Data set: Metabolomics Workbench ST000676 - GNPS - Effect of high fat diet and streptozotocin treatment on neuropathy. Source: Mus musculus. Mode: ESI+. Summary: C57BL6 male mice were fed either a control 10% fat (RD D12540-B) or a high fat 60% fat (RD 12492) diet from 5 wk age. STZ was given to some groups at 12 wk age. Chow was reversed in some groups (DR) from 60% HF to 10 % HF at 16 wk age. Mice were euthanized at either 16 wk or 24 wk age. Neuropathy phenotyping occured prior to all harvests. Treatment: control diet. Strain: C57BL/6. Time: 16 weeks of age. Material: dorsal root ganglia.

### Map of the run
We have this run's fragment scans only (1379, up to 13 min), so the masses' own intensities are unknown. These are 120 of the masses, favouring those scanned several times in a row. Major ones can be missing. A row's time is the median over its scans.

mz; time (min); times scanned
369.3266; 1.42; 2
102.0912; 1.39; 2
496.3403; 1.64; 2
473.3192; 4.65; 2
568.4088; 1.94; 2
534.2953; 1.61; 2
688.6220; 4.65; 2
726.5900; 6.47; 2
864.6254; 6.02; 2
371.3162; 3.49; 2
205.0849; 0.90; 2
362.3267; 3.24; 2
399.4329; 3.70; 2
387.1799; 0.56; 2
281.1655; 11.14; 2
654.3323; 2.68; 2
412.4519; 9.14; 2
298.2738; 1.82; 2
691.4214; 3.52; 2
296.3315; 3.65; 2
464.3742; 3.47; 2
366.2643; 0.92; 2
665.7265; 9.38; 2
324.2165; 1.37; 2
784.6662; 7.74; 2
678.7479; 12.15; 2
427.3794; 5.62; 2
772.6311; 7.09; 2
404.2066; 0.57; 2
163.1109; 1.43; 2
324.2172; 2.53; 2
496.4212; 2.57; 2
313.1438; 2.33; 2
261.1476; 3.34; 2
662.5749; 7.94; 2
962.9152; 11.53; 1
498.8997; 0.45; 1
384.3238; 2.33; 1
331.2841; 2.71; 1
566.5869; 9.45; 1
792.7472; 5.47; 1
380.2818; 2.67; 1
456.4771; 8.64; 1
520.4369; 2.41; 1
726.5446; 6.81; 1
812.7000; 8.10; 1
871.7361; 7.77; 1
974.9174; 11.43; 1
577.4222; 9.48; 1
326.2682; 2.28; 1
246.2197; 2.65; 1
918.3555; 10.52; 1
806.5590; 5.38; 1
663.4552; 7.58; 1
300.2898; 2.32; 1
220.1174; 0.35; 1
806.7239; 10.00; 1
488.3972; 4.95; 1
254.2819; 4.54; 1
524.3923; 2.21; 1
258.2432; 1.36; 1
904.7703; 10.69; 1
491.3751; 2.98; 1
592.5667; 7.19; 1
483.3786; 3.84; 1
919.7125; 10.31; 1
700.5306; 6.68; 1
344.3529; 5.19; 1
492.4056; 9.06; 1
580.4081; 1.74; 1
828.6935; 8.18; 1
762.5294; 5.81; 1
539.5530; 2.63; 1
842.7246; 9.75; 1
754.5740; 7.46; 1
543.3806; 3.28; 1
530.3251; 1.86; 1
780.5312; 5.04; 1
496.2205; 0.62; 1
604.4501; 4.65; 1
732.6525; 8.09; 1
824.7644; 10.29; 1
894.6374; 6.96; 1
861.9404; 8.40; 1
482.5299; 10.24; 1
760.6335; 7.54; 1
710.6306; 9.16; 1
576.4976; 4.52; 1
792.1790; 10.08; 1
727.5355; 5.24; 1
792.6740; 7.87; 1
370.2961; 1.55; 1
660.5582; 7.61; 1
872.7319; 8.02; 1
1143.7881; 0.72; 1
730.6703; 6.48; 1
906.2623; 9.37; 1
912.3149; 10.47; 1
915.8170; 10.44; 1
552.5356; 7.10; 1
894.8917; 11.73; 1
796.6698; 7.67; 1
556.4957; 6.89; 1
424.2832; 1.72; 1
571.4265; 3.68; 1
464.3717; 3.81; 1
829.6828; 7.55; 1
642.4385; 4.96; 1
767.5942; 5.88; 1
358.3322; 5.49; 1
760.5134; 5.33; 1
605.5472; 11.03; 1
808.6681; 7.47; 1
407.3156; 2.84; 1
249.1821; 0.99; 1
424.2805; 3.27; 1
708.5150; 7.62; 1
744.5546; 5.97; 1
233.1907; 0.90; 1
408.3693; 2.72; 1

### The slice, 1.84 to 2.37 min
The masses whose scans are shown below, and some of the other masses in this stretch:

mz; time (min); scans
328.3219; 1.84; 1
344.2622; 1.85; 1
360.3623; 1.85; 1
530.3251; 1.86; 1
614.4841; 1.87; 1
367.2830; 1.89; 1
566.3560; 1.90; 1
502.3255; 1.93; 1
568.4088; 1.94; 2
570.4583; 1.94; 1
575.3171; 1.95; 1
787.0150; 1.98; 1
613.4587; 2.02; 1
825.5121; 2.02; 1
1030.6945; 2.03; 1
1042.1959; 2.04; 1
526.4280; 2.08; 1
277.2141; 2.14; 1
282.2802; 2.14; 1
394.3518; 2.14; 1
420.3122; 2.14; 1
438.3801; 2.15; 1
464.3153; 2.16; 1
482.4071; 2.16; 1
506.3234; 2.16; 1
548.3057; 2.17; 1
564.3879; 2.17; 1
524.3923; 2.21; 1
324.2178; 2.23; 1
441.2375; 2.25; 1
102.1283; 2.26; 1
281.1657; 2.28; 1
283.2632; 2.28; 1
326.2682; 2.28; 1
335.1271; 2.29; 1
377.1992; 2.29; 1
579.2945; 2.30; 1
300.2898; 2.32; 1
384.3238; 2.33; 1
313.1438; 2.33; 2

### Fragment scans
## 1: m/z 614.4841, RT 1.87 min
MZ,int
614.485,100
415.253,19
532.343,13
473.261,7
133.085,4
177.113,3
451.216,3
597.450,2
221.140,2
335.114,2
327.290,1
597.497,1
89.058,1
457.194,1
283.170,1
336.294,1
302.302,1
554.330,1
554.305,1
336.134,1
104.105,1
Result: Ion formula probably C31H68NO10+. This scan alone may not settle the call.

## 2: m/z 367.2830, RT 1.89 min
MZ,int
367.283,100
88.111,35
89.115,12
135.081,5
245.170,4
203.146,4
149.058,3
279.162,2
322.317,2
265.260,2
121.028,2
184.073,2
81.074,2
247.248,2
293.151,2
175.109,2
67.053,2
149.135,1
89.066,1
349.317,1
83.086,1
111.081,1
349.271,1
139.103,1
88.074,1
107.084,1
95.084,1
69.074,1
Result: Small ions: 135.081 C9H11O+, 88.111 C5H14N+.

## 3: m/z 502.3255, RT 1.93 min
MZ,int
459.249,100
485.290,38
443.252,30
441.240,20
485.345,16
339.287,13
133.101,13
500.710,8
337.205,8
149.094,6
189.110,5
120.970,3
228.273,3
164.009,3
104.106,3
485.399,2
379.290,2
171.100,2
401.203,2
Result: Precursor loses C3H9N to 443.252. Ion formula probably C24H50NNaO6P+. This scan alone may not settle the call.

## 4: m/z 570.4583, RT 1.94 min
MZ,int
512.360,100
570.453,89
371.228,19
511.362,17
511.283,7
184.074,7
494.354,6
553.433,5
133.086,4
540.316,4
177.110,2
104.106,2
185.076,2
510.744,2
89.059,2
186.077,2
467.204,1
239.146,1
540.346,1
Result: Likely formula C29H60O9 ([M+NH4]+, ion C29H64NO9+).

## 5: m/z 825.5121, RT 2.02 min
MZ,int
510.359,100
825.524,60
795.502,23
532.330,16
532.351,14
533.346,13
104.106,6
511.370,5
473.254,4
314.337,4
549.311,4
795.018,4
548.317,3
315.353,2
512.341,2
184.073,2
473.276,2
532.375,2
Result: Precursor loses CH2O to 795.502. Small ions: 104.106 C5H14NO+.

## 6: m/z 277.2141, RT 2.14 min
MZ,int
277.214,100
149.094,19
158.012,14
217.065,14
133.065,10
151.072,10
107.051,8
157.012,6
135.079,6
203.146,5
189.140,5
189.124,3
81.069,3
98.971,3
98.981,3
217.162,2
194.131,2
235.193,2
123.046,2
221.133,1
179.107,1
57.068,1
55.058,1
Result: Ion formula probably C16H30NaO2+. Another ion of the same compound would help confirm this.

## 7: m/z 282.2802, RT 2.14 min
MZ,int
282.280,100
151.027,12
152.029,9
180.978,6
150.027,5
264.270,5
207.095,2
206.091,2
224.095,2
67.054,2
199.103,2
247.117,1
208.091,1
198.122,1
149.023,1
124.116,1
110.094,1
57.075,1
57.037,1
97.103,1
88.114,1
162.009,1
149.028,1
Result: Precursor loses H2O to 264.270. Ion formula probably C18H36NO+.

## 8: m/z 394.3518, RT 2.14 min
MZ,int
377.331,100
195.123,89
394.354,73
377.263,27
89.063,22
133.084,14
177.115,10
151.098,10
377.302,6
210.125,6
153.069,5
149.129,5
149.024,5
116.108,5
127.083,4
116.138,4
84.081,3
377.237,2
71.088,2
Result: Ion formula probably C21H48NO5+. This scan alone may not settle the call.

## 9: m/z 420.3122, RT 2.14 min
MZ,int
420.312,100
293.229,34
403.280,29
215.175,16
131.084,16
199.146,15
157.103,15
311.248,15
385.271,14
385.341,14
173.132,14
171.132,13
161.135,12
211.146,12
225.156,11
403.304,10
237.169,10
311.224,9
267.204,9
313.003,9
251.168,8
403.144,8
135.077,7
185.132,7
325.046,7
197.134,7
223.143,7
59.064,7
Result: The ion is C25H42NO4+. This scan alone may not settle the call.

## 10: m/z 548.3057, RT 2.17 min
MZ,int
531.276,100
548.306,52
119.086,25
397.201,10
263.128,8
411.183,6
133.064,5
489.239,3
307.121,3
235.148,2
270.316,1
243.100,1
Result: Precursor loses NH3 to 531.276. Small ions: 119.086 C9H11+. Tentative formulas, best first: C30H46NO6S+, score 0.68.

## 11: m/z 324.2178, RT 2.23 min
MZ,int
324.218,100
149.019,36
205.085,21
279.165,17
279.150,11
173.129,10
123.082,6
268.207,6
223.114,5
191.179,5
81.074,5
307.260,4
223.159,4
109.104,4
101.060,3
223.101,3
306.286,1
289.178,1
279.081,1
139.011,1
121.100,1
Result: Ion formula probably C18H30NO4+. This scan alone may not settle the call.

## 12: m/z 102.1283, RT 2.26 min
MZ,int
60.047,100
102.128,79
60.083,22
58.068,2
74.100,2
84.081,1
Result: Ion formula probably C6H16N+.

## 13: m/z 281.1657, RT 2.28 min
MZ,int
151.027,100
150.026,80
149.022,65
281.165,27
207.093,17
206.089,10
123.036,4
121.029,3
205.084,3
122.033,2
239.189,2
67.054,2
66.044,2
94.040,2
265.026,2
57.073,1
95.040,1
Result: Ion formula probably C16H23O4+. What was isolated is the M+2 isotope of that ion.

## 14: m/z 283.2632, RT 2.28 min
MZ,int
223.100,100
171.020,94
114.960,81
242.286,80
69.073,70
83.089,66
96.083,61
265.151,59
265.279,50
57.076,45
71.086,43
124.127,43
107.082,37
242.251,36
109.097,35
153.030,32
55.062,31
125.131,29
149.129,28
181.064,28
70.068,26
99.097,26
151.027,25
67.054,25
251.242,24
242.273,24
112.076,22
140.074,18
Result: Ion formula probably C18H35O2+.

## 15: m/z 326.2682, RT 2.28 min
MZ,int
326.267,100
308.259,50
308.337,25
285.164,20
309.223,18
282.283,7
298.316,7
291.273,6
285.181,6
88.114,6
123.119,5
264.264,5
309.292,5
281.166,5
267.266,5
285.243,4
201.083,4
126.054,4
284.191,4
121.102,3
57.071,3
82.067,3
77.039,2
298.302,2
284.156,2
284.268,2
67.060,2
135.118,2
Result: Ion formula probably C19H36NO3+.

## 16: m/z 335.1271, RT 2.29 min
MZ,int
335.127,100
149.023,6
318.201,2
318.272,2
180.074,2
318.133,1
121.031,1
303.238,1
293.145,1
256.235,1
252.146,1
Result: Ion formula probably C19H20NaO4+. This scan alone may not settle the call.

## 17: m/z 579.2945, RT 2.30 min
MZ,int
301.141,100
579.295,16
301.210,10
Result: Ion formula probably C32H44NaO8+.

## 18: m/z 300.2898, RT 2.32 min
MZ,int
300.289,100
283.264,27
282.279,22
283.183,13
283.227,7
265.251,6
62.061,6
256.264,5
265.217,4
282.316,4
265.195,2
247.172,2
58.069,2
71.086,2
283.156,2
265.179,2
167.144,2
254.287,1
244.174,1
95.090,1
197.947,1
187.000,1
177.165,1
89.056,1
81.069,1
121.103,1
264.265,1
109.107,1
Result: Precursor loses H2O to 282.279, H2O + NH3 to 265.251. The ion is C18H38NO2+. This scan alone may not settle the call.

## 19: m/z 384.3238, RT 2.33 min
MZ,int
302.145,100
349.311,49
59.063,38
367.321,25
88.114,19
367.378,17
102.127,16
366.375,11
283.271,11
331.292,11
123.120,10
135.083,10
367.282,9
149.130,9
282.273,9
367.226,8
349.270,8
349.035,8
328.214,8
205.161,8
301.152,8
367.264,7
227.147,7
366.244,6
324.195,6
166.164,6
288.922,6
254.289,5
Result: Small ions: 102.127 C6H16N+.

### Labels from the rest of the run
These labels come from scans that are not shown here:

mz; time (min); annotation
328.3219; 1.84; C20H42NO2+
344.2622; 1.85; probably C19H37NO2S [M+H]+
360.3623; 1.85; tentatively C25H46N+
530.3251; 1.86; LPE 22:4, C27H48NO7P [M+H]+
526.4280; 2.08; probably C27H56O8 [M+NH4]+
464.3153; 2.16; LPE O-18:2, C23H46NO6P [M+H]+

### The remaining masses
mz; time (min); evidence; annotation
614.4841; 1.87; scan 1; tentatively C31H68NO10+
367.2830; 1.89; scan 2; unlabelled
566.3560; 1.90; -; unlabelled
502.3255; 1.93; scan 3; tentatively C24H50NNaO6P+
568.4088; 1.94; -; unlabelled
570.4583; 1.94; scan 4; probably C29H60O9 [M+NH4]+
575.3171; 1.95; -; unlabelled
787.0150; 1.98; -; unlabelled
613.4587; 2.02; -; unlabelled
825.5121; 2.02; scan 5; unlabelled
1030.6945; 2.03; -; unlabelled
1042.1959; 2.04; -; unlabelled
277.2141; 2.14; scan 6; tentatively C16H30NaO2+
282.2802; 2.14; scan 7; tentatively C18H36NO+
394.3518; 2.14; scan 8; tentatively C21H48NO5+
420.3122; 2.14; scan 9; probably C25H42NO4+
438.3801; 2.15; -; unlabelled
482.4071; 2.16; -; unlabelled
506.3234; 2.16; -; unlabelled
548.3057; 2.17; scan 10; unlabelled
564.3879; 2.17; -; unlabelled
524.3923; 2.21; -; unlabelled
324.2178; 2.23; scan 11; tentatively C18H30NO4+
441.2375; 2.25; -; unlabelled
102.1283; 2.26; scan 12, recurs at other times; tentatively C6H16N+ (perhaps background, or a peak's tail)
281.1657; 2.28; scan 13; perhaps an isotope peak of C16H23O4+
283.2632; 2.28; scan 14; tentatively C18H35O2+
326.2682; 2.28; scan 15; tentatively C19H36NO3+
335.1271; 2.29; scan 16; tentatively C19H20NaO4+
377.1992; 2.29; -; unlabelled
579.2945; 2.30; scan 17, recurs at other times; tentatively C32H44NaO8+ (perhaps background, or a peak's tail)
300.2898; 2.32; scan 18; probably C18H38NO2+
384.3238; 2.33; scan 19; unlabelled
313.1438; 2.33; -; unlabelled